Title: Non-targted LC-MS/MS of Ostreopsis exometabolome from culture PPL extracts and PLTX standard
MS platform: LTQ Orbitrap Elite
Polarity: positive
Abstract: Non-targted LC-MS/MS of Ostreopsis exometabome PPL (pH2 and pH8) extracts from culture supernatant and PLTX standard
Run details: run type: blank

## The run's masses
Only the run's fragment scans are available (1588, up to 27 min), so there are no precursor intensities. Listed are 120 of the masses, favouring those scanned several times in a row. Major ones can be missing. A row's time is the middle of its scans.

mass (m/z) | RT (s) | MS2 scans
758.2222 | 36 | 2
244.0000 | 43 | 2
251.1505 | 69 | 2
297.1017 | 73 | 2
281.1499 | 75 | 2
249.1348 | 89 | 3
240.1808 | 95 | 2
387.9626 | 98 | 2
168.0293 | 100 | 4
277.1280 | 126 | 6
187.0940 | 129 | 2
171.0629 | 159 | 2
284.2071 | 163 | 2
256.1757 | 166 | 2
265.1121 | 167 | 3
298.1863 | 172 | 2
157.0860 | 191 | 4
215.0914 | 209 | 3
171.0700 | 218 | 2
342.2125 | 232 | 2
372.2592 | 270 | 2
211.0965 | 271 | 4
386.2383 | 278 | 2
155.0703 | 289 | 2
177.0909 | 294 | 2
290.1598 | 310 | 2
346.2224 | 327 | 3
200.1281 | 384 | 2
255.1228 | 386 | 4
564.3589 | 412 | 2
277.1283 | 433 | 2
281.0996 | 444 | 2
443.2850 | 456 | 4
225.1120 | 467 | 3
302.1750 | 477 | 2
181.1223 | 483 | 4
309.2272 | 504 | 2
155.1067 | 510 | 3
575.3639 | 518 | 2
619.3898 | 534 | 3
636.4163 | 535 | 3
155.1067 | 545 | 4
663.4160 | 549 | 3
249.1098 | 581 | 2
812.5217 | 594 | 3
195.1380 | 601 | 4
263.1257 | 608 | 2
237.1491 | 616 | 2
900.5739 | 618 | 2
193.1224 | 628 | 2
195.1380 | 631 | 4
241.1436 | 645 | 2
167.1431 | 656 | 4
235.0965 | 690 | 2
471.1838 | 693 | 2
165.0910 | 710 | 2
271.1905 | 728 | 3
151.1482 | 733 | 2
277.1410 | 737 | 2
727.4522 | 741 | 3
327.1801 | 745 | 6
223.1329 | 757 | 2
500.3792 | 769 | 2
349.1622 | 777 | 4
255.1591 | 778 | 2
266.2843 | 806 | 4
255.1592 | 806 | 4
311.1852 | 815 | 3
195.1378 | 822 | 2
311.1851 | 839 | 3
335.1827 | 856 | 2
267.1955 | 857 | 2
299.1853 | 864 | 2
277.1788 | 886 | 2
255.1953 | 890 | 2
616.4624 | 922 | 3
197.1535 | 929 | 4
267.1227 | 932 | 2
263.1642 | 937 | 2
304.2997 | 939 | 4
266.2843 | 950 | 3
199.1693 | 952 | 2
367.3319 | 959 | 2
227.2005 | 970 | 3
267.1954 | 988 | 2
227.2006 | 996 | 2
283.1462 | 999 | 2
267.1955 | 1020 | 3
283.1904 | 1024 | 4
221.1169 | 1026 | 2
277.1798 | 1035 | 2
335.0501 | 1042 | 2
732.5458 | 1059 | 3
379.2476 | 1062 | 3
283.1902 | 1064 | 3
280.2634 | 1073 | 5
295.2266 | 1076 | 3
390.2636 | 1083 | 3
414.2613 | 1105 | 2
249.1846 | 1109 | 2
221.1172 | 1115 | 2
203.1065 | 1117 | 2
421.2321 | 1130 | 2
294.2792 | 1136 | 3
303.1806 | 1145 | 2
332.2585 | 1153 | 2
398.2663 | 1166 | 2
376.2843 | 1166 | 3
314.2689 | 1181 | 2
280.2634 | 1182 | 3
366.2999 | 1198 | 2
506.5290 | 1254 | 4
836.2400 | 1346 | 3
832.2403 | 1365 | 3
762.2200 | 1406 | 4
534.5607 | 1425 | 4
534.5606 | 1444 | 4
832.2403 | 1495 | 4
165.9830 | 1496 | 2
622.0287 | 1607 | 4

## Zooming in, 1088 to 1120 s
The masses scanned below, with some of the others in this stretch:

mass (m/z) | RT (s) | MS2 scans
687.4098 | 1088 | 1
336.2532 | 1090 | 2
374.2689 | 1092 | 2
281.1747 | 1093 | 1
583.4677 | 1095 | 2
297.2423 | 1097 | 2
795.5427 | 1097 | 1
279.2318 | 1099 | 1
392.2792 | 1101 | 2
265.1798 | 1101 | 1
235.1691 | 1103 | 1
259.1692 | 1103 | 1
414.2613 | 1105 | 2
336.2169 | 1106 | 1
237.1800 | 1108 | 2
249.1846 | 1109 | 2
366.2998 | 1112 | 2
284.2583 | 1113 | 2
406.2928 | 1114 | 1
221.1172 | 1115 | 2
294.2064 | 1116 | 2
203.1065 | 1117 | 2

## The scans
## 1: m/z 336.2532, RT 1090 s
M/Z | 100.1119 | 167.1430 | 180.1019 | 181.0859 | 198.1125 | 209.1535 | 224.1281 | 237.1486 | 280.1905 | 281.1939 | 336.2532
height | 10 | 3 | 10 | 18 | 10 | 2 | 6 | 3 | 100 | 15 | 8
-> Ion C20H34NO3+, likely [M+H]+ of C20H33NO3; structure open.

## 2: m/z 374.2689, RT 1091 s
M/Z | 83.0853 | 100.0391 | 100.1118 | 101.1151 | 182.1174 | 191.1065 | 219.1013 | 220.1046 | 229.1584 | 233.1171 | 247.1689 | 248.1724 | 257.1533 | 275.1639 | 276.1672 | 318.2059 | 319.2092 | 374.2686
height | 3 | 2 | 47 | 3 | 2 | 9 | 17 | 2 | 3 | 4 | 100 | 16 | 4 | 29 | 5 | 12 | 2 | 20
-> Precursor loses C4H8 to 318.2059. Ion C23H36NO3+, likely [M+H]+ of C23H35NO3; structure open.

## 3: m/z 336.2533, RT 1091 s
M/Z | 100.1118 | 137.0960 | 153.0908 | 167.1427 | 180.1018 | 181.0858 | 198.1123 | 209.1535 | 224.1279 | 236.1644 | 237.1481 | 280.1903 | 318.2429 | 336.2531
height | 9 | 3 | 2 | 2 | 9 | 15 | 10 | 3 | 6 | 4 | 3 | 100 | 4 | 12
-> Ion C20H34NO3+, likely [M+H]+ of C20H33NO3; structure open.

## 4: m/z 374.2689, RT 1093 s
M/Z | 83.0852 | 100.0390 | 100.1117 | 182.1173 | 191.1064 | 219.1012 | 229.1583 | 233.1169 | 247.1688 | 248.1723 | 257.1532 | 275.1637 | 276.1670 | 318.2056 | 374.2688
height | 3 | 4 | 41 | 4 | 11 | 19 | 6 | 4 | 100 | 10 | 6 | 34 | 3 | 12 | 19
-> Ion C23H36NO3+, likely [M+H]+ of C23H35NO3; structure open.

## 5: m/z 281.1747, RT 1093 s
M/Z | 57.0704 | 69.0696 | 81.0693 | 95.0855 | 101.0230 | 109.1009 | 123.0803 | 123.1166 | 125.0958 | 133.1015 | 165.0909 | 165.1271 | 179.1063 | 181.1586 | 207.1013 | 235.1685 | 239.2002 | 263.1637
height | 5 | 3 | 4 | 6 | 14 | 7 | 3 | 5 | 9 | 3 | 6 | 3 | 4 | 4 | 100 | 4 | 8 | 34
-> Ion C16H25O4+, likely [M+H]+ of C16H24O4; structure open.

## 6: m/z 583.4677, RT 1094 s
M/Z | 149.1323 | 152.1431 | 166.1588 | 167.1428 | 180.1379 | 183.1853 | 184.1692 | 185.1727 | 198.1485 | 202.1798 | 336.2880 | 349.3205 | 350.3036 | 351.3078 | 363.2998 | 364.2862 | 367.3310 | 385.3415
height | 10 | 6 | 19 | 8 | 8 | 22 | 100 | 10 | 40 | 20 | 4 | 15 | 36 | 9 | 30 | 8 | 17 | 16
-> Ion C33H63N2O6+, likely [M+H]+ of C33H62N2O6; structure open.
Ranked candidates for C33H62N2O6 [M+H]+:
  O=C(O)CCCCCCCCCCNC(=O)CCCCCCCCCCNC(=O)CCCCCCCCCC(=O)O (in silico): 10%
  none of these: 90%

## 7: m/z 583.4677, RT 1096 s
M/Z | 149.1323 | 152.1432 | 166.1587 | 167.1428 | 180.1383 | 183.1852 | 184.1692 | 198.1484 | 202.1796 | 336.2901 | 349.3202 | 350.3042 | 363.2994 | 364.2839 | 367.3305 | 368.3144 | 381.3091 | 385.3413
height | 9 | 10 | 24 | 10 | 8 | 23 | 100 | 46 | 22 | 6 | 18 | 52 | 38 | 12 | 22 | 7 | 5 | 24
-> Ion C33H63N2O6+, likely [M+H]+ of C33H62N2O6; structure open.
Ranked candidates for C33H62N2O6 [M+H]+:
  O=C(O)CCCCCCCCCCNC(=O)CCCCCCCCCCNC(=O)CCCCCCCCCC(=O)O (in silico): 10%
  none of these: 90%

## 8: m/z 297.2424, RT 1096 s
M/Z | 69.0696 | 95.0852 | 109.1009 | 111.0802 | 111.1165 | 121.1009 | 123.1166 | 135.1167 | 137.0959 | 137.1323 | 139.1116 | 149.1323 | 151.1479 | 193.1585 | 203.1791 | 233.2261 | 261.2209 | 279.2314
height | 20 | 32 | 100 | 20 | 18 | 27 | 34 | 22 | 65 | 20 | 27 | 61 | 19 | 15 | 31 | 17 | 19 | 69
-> Ion C18H33O3+, likely [M+H]+ of C18H32O3; structure open.

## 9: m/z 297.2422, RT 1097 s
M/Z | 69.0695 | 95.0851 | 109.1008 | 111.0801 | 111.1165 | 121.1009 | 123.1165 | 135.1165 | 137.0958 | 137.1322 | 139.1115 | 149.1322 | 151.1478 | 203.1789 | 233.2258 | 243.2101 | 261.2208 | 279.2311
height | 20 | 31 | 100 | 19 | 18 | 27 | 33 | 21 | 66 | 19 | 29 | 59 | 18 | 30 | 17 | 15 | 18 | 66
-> Ion C18H33O3+, likely [M+H]+ of C18H32O3; structure open.

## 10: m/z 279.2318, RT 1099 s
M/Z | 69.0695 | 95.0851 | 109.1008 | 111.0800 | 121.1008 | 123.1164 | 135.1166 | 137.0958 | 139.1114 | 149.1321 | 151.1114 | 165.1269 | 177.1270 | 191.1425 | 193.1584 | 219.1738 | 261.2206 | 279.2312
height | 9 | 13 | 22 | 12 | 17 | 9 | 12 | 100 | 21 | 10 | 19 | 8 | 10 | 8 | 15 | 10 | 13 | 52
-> Appears at about the same time as scan 8, and together they fit one molecule, C18H32O3, as [M+H]+ there and [M+H-H2O]+ here. So this ion is probably C18H31O2+.

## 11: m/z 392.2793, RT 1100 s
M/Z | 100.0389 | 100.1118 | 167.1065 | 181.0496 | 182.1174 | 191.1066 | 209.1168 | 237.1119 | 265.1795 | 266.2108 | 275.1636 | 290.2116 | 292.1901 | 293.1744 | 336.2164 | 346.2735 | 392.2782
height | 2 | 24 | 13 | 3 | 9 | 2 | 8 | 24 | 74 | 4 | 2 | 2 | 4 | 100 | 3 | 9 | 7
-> Ion C23H38NO4+, likely [M+H]+ of C23H37NO4; structure open.

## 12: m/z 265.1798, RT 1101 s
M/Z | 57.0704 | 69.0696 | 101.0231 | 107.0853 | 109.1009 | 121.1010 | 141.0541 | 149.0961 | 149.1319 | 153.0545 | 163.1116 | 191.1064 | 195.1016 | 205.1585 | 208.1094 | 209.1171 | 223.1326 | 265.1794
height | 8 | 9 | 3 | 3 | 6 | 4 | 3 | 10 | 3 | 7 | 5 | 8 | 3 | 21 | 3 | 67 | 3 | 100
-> The ion is C16H25O3+.

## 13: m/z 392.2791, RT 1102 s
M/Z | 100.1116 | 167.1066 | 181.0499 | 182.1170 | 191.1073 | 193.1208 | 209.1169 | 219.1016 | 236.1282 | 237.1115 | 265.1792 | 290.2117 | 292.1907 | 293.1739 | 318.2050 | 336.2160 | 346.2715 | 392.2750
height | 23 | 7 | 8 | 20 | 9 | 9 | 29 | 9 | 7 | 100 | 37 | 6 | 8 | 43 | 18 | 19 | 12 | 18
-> Ion C23H38NO4+, likely [M+H]+ of C23H37NO4; structure open.

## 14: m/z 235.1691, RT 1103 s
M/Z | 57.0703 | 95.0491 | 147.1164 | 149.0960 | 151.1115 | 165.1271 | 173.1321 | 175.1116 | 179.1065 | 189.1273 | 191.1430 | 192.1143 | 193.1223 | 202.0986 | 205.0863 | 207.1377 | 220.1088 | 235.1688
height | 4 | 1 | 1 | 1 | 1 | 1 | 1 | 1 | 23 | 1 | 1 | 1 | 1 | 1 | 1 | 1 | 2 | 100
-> The ion is C15H23O2+.

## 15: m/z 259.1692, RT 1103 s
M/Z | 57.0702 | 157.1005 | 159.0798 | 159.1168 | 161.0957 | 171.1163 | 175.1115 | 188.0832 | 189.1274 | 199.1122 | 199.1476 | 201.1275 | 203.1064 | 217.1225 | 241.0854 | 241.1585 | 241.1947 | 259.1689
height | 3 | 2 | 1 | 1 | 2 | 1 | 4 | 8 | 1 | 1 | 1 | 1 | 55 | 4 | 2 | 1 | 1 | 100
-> The ion is C17H23O2+.

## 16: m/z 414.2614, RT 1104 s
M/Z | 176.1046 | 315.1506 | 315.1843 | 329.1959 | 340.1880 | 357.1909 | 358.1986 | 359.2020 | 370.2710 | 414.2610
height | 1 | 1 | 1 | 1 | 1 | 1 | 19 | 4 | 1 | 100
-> Appears at about the same time as scan 11, and together they fit one molecule, C23H37NO4, as [M+H]+ there and [M+Na]+ here. So this ion is probably C23H37NNaO4+.

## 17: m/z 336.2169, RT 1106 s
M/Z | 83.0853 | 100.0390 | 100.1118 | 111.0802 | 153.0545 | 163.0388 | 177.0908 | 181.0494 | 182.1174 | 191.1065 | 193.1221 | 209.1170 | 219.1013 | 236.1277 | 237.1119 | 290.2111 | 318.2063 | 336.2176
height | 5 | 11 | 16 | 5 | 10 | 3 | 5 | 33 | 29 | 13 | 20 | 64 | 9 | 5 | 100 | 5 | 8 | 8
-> Ion C19H30NO4+, likely [M+H]+ of C19H29NO4; structure open.

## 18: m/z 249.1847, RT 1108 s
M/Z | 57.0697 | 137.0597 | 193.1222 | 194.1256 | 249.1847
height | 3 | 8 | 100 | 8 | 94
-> Precursor loses C4H8 to 193.1222. Likely 3',5'-Bis(tert-butyl)-4'-hydroxyacetophenone, CC(=O)c1cc(C(C)(C)C)c(O)c(C(C)(C)C)c1 (C16H24O2, [M+H]+).
Ranked candidates for C16H24O2 [M+H]+:
  3',5'-Bis(tert-butyl)-4'-hydroxyacetophenone, CC(=O)c1cc(C(C)(C)C)c(O)c(C(C)(C)C)c1: 86%
  1-(3,5-dibutyl-4-hydroxyphenyl)ethanone, CCCCc1cc(C(C)=O)cc(CCCC)c1O: 4%
  none of these: 10%

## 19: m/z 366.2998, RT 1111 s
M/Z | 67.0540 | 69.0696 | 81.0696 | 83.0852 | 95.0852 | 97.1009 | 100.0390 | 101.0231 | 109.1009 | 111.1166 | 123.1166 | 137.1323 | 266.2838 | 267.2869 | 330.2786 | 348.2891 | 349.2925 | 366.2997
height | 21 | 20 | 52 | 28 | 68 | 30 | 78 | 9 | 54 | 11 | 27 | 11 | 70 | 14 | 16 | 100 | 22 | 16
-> Ion C22H40NO3+, likely [M+H]+ of C22H39NO3; structure open. Likely class: Fatty Acyls.

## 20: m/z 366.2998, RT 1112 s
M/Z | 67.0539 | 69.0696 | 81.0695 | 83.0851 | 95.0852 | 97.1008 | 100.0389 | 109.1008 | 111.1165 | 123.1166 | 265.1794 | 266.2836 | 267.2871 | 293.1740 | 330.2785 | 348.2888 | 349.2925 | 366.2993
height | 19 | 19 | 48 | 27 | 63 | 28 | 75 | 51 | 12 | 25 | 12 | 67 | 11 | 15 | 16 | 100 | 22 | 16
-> Ion C22H40NO3+, likely [M+H]+ of C22H39NO3; structure open. Likely class: Fatty Acyls.

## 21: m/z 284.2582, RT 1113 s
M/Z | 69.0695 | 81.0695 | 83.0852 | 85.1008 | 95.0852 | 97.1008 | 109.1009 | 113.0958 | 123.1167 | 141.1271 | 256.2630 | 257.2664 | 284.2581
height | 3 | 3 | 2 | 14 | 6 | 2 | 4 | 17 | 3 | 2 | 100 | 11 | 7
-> The ion is C17H34NO2+.

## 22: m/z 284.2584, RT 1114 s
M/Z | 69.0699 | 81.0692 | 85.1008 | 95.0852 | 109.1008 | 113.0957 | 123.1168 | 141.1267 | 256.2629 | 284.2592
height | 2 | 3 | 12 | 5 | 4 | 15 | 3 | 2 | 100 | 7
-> The ion is C17H34NO2+.

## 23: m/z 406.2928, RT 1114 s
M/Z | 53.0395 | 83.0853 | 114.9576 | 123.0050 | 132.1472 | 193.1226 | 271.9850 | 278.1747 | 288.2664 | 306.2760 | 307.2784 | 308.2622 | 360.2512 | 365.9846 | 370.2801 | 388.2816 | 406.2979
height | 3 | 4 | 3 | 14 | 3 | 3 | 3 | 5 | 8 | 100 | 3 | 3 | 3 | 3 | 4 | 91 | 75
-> Precursor loses H2O to 388.2816. Tentative formulas, best first: C22H41NNaO4+, score 0.31. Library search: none.

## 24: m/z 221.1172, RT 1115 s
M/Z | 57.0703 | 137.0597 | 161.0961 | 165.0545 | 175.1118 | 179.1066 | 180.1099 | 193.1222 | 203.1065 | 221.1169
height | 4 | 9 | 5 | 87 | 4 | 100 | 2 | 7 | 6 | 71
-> The ion is C13H17O3+.

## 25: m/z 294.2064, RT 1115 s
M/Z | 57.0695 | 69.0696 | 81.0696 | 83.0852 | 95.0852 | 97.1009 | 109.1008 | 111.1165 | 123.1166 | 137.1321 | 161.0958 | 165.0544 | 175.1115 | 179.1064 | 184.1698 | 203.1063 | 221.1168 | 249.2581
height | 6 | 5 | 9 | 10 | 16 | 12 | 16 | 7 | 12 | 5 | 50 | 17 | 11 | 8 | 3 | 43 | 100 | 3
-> The ion is C17H28NO3+.

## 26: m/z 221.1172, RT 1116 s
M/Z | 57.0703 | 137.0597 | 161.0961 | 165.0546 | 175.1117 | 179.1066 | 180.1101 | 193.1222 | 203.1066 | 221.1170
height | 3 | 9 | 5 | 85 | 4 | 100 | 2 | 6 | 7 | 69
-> The ion is C13H17O3+.

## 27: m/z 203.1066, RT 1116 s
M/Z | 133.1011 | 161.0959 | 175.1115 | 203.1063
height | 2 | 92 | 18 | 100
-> The ion is C13H15O2+.

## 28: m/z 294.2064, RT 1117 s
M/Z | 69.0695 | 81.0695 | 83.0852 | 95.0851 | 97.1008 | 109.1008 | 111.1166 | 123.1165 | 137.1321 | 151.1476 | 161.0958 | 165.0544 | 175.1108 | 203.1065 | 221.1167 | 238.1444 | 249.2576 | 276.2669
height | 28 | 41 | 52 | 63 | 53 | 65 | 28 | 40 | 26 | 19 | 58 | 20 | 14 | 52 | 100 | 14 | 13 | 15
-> The ion is C17H28NO3+.

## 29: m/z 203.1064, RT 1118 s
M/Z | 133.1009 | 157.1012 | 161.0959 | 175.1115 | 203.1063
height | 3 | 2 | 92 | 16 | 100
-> The ion is C13H15O2+.

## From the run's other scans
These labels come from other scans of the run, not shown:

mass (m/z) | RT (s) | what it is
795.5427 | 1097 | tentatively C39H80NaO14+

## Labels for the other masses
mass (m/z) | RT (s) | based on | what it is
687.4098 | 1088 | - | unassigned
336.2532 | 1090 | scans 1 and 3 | probably C20H33NO3 [M+H]+
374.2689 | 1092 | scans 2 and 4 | probably C23H35NO3 [M+H]+
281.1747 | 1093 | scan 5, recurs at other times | probably C16H24O4 [M+H]+ (perhaps background, or a peak's tail)
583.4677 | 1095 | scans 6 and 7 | probably C33H62N2O6 [M+H]+
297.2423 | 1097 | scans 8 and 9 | probably C18H32O3 [M+H]+
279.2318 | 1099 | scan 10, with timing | probably [M+H-H2O]+ of the molecule that gives 297.2423 (C18H32O3)
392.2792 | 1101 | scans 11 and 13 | probably C23H37NO4 [M+H]+
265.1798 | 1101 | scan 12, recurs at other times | C16H25O3+ (perhaps background, or a peak's tail)
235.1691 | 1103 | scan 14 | C15H23O2+
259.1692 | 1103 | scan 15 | C17H23O2+
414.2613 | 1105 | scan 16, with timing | probably [M+Na]+ of the molecule that gives 392.2792 (C23H37NO4)
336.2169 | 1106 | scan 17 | probably C19H29NO4 [M+H]+
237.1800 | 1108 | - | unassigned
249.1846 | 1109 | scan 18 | likely 3',5'-Bis(tert-butyl)-4'-hydroxyacetophenone, C16H24O2 [M+H]+, usually a lab contaminant
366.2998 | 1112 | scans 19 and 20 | probably C22H39NO3 [M+H]+
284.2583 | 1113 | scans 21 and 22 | C17H34NO2+
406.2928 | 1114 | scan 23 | unassigned
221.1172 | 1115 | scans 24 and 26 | C13H17O3+
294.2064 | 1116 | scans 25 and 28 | C17H28NO3+
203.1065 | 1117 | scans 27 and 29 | C13H15O2+

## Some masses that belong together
- At 1097 s, 2 masses probably come from one molecule, C18H32O3: 297.2423 [M+H]+ and 279.2318 [M+H-H2O]+.
- At 1101 s, 2 masses probably come from one molecule, C23H37NO4: 392.2792 [M+H]+ and 414.2613 [M+Na]+.